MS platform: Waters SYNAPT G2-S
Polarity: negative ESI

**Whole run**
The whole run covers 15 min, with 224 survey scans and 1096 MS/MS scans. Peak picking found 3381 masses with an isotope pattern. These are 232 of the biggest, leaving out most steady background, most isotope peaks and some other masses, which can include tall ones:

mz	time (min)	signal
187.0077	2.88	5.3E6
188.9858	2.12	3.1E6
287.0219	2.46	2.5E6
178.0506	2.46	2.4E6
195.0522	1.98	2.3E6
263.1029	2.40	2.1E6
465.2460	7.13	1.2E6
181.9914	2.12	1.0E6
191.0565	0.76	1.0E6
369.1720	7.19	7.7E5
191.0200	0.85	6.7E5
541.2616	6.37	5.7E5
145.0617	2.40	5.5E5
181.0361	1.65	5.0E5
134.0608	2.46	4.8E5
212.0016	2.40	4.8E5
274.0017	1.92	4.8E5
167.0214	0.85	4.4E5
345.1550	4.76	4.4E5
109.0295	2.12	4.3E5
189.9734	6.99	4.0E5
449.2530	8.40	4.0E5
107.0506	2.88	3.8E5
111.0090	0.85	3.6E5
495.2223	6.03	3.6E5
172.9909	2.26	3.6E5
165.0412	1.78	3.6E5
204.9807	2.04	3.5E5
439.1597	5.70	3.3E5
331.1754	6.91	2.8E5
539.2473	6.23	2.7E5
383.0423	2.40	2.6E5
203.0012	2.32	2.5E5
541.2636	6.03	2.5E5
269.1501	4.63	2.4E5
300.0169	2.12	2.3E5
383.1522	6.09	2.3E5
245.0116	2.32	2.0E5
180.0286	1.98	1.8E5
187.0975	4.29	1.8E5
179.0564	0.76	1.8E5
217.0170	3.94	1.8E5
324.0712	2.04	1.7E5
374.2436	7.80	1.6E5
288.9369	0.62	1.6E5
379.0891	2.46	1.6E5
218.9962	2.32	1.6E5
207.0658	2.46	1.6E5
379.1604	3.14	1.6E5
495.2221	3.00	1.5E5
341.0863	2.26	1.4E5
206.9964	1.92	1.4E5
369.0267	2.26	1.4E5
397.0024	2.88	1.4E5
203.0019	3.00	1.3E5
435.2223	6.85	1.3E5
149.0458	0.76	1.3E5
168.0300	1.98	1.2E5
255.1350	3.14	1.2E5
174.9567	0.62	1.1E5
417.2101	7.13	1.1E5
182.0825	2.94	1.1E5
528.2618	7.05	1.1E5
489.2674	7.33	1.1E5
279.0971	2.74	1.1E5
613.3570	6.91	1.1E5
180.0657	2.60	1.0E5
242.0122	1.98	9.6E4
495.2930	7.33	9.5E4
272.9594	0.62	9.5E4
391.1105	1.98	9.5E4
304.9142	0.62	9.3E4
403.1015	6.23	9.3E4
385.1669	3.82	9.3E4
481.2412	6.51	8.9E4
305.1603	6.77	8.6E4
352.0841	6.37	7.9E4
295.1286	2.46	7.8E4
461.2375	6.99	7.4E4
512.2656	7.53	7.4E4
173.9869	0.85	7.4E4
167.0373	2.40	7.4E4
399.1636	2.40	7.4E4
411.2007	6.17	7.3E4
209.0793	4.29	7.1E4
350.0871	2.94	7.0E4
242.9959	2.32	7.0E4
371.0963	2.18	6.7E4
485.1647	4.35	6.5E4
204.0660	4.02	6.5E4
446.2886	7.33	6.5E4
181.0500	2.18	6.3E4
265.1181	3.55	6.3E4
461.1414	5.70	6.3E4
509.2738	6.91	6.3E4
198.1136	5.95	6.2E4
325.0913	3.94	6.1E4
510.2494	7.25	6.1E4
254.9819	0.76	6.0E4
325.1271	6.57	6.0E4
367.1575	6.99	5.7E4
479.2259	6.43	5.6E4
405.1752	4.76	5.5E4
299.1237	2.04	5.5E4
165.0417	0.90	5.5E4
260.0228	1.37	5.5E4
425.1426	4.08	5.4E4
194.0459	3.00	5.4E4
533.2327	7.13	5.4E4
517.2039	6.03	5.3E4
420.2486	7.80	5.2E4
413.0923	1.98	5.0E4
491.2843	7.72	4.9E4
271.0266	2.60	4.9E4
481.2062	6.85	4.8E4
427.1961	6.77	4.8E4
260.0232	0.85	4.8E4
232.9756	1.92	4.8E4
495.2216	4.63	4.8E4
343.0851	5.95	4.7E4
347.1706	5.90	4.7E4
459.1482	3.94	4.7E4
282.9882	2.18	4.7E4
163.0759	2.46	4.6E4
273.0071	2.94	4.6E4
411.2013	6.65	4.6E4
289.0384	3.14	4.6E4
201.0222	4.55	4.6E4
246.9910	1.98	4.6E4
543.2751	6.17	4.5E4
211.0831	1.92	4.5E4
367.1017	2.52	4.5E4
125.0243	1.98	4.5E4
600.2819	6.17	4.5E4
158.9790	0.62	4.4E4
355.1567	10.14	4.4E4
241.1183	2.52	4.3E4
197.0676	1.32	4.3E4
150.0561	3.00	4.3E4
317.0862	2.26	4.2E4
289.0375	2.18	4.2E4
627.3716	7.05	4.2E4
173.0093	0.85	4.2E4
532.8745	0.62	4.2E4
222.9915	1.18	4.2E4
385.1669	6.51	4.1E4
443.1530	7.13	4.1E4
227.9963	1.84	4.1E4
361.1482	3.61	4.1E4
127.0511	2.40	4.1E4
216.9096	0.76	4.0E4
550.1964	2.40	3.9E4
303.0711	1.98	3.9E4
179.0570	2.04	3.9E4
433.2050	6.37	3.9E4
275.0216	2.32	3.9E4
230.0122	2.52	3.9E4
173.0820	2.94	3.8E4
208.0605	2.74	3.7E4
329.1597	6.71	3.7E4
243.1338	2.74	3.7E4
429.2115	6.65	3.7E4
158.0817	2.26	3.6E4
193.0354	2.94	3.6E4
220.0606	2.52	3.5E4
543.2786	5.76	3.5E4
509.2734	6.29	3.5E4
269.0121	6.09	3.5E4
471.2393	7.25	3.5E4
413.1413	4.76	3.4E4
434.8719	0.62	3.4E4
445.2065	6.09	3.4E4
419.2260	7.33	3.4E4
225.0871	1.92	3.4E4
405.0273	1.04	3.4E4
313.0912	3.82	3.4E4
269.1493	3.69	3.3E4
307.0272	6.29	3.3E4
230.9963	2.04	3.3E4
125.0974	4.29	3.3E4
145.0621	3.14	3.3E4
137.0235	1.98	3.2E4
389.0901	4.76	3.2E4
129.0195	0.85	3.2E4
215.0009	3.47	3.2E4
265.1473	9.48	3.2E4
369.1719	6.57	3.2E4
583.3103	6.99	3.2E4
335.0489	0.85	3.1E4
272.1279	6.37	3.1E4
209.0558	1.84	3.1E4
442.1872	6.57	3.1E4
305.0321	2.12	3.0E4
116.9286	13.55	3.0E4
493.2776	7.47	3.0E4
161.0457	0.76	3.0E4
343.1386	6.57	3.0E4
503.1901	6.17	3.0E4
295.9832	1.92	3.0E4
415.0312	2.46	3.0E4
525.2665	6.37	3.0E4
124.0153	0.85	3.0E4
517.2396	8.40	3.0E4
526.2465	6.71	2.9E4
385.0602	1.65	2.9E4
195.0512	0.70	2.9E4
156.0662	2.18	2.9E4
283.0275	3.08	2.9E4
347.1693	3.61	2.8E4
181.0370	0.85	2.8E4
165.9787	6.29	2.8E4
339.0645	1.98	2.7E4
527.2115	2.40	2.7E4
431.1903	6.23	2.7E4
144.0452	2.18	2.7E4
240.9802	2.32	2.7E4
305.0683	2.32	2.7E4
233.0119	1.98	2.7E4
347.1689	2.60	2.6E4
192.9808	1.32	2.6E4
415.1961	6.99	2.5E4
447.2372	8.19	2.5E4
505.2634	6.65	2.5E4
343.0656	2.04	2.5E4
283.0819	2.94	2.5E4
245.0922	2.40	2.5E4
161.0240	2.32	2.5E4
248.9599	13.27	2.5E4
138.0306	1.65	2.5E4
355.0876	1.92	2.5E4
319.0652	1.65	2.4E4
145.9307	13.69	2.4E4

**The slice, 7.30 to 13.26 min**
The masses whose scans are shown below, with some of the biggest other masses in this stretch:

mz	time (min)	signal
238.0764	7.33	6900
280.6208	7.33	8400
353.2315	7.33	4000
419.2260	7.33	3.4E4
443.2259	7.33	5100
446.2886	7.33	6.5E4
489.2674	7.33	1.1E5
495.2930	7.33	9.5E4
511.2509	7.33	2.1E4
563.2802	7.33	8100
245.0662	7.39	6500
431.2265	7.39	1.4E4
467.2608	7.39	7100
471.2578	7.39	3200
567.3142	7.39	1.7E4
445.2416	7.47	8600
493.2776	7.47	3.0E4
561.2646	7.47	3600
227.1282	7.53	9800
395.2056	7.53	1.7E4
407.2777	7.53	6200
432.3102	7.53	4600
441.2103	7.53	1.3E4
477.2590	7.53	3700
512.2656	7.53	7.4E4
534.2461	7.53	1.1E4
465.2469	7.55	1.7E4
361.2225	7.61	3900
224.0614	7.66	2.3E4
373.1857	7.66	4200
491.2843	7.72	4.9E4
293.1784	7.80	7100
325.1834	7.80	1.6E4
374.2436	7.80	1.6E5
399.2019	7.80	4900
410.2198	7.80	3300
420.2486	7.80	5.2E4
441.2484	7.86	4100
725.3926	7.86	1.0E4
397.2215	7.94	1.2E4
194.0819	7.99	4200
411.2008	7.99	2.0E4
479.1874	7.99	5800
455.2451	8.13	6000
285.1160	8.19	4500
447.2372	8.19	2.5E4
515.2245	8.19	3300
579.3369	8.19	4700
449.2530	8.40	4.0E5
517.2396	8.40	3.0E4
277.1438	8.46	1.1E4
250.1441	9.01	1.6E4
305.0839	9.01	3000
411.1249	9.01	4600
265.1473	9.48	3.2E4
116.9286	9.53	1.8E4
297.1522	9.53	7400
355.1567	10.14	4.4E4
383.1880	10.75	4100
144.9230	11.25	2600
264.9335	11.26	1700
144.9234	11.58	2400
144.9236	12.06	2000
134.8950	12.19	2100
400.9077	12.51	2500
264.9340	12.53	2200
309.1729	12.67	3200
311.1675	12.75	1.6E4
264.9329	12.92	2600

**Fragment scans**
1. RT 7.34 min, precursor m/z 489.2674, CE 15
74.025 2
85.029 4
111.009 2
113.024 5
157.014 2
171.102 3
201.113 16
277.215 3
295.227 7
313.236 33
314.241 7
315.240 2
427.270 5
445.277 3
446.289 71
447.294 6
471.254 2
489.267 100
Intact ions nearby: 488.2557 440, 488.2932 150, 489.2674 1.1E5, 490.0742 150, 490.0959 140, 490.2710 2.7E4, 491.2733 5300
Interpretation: The ion is C24H41O10-. This scan alone may not settle the call.

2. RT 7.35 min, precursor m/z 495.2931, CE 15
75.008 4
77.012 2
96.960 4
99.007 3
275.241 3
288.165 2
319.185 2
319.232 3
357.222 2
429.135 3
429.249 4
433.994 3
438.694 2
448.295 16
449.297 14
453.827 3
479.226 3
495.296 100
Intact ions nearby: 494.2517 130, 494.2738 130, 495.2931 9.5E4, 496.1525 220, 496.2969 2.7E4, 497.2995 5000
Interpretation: The ion is C27H43O8-. This scan alone may not settle the call.

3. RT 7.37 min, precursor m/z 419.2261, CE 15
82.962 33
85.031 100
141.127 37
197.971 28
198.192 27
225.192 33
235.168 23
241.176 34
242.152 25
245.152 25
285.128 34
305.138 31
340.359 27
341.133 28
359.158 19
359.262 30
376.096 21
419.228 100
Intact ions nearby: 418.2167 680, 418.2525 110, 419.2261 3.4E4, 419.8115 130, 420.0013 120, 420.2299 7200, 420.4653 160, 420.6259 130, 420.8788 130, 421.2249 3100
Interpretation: The ion is C20H35O9-. This scan alone may not settle the call. Much of the strong signal is not assigned to this ion.

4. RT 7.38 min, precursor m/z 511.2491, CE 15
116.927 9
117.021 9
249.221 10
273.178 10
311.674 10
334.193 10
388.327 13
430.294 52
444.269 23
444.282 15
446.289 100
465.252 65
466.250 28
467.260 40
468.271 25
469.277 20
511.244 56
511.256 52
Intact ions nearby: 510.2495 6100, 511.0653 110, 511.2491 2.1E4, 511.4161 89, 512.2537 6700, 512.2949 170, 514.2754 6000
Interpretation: The ion is C24H40NaO10-. Another ion of the same compound would help confirm this. Much of the strong signal is not assigned to this ion.

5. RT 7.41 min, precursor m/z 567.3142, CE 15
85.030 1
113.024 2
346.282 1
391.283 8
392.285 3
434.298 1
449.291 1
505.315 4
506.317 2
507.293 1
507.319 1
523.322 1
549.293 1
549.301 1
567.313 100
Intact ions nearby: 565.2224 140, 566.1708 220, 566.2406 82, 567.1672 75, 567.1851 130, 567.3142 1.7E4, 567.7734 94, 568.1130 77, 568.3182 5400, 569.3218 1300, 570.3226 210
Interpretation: Tentatively deoxycholic acid 3-glucuronide, CC(CCC(=O)O)C1CCC2C3CCC4CC(OC5OC(C(=O)O)C(O)C(O)C5O)CCC4(C)C3CC(O)C12C or a related isomer (C30H48O10, [M-H]-). Confidence 0.62.
Ranked candidates for C30H48O10 [M-H]-:
- deoxycholic acid 3-glucuronide, CC(CCC(=O)O)C1CCC2C3CCC4CC(OC5OC(C(=O)O)C(O)C(O)C5O)CCC4(C)C3CC(O)C12C: 49%
- hyodeoxycholate 6-O-(beta-glucuronate), CC(CCC(=O)O)C1CCC2C3CC(OC4OC(C(=O)O)C(O)C(O)C4O)C4CC(O)CCC4(C)C3CCC12C: 6%
- none of these: 45%
Annotated peaks:
- 85.030 C4H5O2-
- 113.024 C5H5O3-
- 391.283 C24H39O4-
- 449.291 C26H41O6-
- 505.315 C29H45O7- (loss of CH2O3)
- 507.293 C28H43O8- (loss of C2H4O2)
- 567.313 C30H47O10- precursor

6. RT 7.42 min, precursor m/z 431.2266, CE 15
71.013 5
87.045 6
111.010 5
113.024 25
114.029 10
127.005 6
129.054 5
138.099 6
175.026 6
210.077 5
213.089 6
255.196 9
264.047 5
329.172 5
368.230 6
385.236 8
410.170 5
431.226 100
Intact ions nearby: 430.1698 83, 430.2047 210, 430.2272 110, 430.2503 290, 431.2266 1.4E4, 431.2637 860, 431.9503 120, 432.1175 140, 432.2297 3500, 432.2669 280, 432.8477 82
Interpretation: Mass differences fit C6H8O6 to 255.196. No formula scored well. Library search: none.

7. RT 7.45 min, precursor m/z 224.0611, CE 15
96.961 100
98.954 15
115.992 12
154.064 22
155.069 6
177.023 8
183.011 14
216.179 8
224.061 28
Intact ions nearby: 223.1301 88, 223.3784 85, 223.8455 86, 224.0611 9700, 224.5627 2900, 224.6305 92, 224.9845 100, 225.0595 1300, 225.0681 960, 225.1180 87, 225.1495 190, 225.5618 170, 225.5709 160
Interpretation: Ion C7H14NO5S-, likely [M-H]- of C7H15NO5S; structure open. This scan alone may not settle the call. Confidence 0.74.
Annotated peaks:
- 96.961 HO4S-
- 177.023 C6H9O4S- (loss of CH5NO)
- 224.061 C7H14NO5S- precursor

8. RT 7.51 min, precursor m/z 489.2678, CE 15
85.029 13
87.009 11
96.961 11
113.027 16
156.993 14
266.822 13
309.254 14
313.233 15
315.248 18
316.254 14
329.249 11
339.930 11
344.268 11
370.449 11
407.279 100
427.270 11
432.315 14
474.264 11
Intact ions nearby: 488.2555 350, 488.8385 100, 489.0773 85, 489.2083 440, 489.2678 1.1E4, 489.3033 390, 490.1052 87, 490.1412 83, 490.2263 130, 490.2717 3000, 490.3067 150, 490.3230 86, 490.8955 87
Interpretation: The ion is C24H41O10-. This scan alone may not settle the call.

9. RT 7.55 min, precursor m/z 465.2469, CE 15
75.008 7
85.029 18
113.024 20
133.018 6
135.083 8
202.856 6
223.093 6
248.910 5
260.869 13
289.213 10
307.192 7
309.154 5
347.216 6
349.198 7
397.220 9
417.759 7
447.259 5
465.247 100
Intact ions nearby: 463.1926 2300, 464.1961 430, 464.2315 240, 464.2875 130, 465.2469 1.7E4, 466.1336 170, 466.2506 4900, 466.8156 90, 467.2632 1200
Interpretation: Best ion formula, uncertain: C25H37O8-. This scan alone may not settle the call.

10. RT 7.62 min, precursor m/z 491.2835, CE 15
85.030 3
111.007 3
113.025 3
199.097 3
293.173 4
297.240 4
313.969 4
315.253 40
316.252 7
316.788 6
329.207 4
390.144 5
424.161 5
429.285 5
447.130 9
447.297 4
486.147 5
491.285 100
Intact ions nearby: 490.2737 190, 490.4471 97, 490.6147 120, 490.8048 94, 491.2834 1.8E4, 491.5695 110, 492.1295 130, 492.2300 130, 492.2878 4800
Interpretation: Mass differences fit CO2 to 447.297, C6H8O6 to 315.253. No formula scored well. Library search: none.

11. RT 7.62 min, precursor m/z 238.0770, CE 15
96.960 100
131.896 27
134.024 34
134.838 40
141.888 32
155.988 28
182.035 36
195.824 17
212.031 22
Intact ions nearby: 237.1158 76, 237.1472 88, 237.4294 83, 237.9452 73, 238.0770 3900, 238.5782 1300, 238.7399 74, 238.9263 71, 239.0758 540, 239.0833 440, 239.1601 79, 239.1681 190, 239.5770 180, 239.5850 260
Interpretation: Best ion formula, uncertain: C8H16NO5S-. This scan alone may not settle the call. Much of the strong signal is not assigned to this ion.

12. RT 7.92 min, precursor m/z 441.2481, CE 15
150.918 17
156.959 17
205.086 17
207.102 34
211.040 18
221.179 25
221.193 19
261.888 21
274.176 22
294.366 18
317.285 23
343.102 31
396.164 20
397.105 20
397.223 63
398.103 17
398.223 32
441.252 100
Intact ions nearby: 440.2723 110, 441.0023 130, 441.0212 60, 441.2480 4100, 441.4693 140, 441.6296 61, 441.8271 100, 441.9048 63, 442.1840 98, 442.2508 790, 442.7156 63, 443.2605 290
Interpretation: No formula scored well. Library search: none.

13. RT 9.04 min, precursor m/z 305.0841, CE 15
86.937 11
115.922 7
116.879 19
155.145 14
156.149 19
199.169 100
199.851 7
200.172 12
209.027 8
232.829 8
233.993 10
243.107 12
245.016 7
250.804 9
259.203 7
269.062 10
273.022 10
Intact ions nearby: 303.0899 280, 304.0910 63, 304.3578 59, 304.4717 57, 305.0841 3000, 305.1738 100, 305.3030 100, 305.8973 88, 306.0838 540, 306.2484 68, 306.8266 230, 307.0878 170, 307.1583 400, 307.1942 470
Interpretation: Mass differences fit 2 H2O to 269.062. No formula scored well. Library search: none.

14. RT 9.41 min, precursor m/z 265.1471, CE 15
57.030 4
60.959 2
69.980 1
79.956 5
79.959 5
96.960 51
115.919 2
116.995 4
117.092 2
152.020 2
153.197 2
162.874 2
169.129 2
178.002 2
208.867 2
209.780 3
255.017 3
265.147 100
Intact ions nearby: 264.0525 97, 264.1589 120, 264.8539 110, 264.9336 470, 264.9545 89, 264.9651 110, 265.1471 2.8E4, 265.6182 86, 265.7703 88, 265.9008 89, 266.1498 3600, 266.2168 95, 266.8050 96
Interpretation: Ion C12H25O4S-, likely [M-H]- of C12H26O4S; structure open. Confidence 0.97. Likely class: Organic sulfuric acids and derivatives.
Ranked candidates for C12H26O4S [M-H]-:
- Dodecyl sulfate, CCCCCCCCCCCCOS(=O)(=O)O: 25%
- 2-ethyldecyl hydrogen sulfate, CCCCCCCCC(CC)COS(=O)(=O)O: 18%
- 2-methylundecyl hydrogen sulfate, CCCCCCCCCC(C)COS(=O)(=O)O: 7%
- 2-butyloctyl hydrogen sulfate, CCCCCCC(CCCC)COS(=O)(=O)O: 7%
- 5-ethyldecyl hydrogen sulfate, CCCCCC(CC)CCCCOS(=O)(=O)O: 4%
- none of these: 39%
Annotated peaks:
- 96.960 HO4S-
- 117.092 C6H13O2-
- 265.147 C12H25O4S- precursor

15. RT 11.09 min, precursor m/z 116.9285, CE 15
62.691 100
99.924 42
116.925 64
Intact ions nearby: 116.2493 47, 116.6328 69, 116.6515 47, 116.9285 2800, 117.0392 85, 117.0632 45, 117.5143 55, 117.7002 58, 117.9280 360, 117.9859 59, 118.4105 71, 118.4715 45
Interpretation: Reads as inorganic or metal-containing ion. This scan alone may not settle the call. Confidence 0.77.

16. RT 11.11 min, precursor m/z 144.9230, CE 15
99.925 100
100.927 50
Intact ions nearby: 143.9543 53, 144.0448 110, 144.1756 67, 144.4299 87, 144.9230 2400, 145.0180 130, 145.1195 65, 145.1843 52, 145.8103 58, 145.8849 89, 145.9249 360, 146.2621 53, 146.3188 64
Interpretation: Reads as inorganic or metal-containing ion. This scan alone may not settle the call. Confidence 0.78.

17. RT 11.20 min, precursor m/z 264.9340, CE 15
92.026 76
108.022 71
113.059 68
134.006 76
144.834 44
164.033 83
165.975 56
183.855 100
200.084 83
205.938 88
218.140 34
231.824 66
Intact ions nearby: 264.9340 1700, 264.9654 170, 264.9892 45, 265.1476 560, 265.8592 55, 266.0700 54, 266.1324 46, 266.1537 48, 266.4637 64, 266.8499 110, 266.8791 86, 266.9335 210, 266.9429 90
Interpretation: Reads as inorganic or metal-containing ion. This scan alone may not settle the call. Confidence 0.78.

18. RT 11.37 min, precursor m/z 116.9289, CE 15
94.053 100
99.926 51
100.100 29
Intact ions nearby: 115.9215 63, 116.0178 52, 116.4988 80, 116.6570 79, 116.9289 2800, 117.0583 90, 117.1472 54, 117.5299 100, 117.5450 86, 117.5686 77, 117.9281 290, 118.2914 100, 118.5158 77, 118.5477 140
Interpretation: Reads as inorganic or metal-containing ion. This scan alone may not settle the call. Confidence 0.78.

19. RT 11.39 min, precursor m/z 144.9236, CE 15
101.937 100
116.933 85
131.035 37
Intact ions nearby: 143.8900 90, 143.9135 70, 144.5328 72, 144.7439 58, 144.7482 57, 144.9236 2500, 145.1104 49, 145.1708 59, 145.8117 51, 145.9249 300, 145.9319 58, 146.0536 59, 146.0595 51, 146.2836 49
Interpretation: Reads as inorganic or metal-containing ion. This scan alone may not settle the call. Confidence 0.78.

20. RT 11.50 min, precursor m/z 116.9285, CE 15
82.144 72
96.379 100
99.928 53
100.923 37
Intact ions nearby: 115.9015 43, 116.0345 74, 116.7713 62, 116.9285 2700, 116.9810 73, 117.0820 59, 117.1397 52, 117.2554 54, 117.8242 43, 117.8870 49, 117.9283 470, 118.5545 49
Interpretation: Reads as inorganic or metal-containing ion. This scan alone may not settle the call. Confidence 0.78.

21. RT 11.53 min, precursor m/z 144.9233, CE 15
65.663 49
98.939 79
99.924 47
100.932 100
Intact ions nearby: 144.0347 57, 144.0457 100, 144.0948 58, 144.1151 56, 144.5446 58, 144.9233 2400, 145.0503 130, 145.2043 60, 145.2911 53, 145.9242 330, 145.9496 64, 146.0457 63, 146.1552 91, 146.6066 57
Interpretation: Reads as inorganic or metal-containing ion. This scan alone may not settle the call. Confidence 0.78.

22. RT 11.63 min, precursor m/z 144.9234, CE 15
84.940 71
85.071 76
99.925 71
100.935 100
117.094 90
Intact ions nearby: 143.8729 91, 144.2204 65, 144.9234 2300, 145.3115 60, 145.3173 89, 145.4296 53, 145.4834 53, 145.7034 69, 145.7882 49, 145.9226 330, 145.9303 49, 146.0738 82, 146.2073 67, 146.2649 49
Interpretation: Reads as inorganic or metal-containing ion. This scan alone may not settle the call. Confidence 0.75.

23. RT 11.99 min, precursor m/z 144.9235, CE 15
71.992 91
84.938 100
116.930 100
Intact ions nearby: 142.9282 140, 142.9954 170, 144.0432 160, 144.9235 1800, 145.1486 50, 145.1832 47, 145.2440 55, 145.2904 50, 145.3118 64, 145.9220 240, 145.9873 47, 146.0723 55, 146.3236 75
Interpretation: Reads as inorganic or metal-containing ion. This scan alone may not settle the call. Confidence 0.78.

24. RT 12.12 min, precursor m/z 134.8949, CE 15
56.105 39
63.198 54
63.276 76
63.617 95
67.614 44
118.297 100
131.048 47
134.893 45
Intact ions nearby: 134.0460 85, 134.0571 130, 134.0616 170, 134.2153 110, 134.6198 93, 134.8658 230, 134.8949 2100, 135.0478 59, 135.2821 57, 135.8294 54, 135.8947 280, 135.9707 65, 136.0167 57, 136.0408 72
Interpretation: Reads as inorganic or metal-containing ion. This scan alone may not settle the call. Confidence 0.75.

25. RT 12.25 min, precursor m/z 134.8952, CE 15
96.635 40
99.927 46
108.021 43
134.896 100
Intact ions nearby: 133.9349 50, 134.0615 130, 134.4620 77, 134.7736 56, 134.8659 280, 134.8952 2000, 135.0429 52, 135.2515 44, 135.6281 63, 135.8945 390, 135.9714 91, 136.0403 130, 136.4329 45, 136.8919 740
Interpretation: Reads as inorganic or metal-containing ion. This scan alone may not settle the call. Confidence 0.77.

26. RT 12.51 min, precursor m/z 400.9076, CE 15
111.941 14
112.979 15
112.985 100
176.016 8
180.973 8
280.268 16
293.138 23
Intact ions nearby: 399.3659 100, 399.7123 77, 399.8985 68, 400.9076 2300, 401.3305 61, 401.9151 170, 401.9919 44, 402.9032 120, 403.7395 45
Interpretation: Reads as salt cluster ion (C6H6O12Na4K-). This scan alone may not settle the call. Confidence 0.94.

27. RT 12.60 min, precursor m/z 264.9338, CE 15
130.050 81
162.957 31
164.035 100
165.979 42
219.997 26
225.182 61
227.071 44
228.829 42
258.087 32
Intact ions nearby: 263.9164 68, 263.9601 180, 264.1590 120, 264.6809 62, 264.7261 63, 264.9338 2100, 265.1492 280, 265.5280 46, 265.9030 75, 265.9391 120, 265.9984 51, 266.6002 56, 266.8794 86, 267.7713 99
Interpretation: Reads as inorganic or metal-containing ion. This scan alone may not settle the call. Confidence 0.78.

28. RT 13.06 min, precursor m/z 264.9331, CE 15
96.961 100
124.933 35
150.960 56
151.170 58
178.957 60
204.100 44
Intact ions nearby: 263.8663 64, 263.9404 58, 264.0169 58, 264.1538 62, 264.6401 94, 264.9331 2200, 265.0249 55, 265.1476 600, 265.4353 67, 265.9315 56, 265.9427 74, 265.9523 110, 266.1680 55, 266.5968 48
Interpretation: Reads as inorganic or metal-containing ion. This scan alone may not settle the call. Confidence 0.78.

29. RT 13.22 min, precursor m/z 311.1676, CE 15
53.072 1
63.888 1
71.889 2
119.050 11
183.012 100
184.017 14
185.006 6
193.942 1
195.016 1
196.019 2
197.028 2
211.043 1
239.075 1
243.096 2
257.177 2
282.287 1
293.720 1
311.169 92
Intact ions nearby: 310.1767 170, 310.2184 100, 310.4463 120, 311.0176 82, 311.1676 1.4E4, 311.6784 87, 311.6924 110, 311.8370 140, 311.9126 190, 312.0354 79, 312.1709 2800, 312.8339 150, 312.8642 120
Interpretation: Ion C17H27O3S-, likely [M-H]- of C17H28O3S; structure open. Confidence 0.93. Likely class: Benzene and substituted derivatives. This scan alone may not settle the call.
Ranked candidates for C17H28O3S [M-H]-:
- 4-undecan-3-ylbenzenesulfonic acid, CCCCCCCCC(CC)c1ccc(S(=O)(=O)O)cc1: 5%
- 4-undecan-6-ylbenzenesulfonic acid, CCCCCC(CCCCC)c1ccc(S(=O)(=O)O)cc1: 4%
- C11-LAS, CCCCCCC(CCCC)c1ccc(S(=O)(=O)O)cc1: 3%
- 4-undecan-4-ylbenzenesulfonic acid, CCCCCCCC(CCC)c1ccc(S(=O)(=O)O)cc1 (in silico): 3%
- none of these: 85%
Annotated peaks:
- 119.050 C8H7O-
- 183.012 C8H7O3S-
- 311.169 C17H27O3S- precursor

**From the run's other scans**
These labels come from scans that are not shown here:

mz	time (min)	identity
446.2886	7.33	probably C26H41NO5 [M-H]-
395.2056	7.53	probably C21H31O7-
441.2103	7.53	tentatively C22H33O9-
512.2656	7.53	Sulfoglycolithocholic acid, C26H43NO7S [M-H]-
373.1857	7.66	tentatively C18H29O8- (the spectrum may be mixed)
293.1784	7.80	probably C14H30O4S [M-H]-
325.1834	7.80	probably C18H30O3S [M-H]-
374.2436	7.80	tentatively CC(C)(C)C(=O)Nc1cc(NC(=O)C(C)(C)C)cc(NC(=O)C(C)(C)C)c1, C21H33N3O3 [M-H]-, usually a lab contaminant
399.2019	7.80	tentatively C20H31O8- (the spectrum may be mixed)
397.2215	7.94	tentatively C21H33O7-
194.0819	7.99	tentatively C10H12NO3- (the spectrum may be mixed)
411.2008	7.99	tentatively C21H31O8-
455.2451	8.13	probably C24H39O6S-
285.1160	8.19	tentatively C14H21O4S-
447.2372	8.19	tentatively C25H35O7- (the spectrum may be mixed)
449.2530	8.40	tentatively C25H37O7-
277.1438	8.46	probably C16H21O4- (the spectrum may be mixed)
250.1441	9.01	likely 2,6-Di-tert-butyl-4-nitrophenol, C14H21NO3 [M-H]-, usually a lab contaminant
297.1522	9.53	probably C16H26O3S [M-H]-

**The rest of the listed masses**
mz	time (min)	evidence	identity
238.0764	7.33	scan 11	tentatively C8H16NO5S- (the spectrum may be mixed)
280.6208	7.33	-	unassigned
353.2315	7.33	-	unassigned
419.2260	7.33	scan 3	probably C20H35O9- (the spectrum may be mixed)
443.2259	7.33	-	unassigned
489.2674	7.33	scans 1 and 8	probably C24H41O10-
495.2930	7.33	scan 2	probably C27H43O8-
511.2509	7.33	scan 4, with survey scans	probably an isotope peak of 510.2494, and not the ion that its scan alone suggests
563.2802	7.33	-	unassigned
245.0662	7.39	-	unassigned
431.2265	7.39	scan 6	unassigned
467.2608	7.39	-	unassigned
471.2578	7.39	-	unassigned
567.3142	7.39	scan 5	tentatively deoxycholic acid 3-glucuronide or an isomer, C30H48O10 [M-H]-
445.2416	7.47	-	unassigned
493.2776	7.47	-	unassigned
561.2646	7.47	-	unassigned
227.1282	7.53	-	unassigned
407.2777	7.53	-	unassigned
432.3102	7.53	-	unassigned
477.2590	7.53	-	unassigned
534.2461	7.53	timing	probably [M+Na-2H]- of the molecule that gives 512.2656 (Sulfoglycolithocholic acid)
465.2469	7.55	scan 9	tentatively C25H37O8-
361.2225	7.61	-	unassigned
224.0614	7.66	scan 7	probably C7H15NO5S [M-H]-
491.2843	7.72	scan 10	unassigned
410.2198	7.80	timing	probably [M+Cl]- of the molecule that gives 374.2436 (C21H33N3O3), usually a lab contaminant
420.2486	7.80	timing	probably [M+HCOO]- of the molecule that gives 374.2436 (C21H33N3O3), usually a lab contaminant
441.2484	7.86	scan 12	unassigned
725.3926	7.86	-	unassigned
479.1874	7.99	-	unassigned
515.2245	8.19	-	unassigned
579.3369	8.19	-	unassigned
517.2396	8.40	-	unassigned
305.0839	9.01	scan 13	unassigned
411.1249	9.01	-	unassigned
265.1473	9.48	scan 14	probably C12H26O4S [M-H]-
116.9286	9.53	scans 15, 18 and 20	probably an inorganic or metal-containing ion
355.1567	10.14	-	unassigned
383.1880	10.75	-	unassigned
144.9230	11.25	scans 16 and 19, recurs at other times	probably an inorganic or metal-containing ion (perhaps background, or a peak's tail)
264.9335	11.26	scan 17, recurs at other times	probably an inorganic or metal-containing ion (perhaps background, or a peak's tail)
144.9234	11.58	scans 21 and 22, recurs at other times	probably an inorganic or metal-containing ion (perhaps background, or a peak's tail)
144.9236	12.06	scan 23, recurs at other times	probably an inorganic or metal-containing ion (perhaps background, or a peak's tail)
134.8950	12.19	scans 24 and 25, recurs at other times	probably an inorganic or metal-containing ion (perhaps background, or a peak's tail)
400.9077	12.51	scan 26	probably a salt cluster ion
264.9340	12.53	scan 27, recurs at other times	probably an inorganic or metal-containing ion (perhaps background, or a peak's tail)
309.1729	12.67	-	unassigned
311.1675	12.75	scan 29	probably C17H28O3S [M-H]-
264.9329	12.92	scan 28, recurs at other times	probably an inorganic or metal-containing ion (perhaps background, or a peak's tail)

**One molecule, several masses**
- At 7.53 min, 2 masses probably come from one molecule, Sulfoglycolithocholic acid (C26H43NO7S): 512.2656 [M-H]- and 534.2461 [M+Na-2H]-.
- At 7.80 min, 3 masses probably come from one molecule, tentatively CC(C)(C)C(=O)Nc1cc(NC(=O)C(C)(C)C)cc(NC(=O)C(C)(C)C)c1 (C21H33N3O3), usually a lab contaminant: 374.2436 [M-H]-, 420.2486 [M+HCOO]- and 410.2198 [M+Cl]-.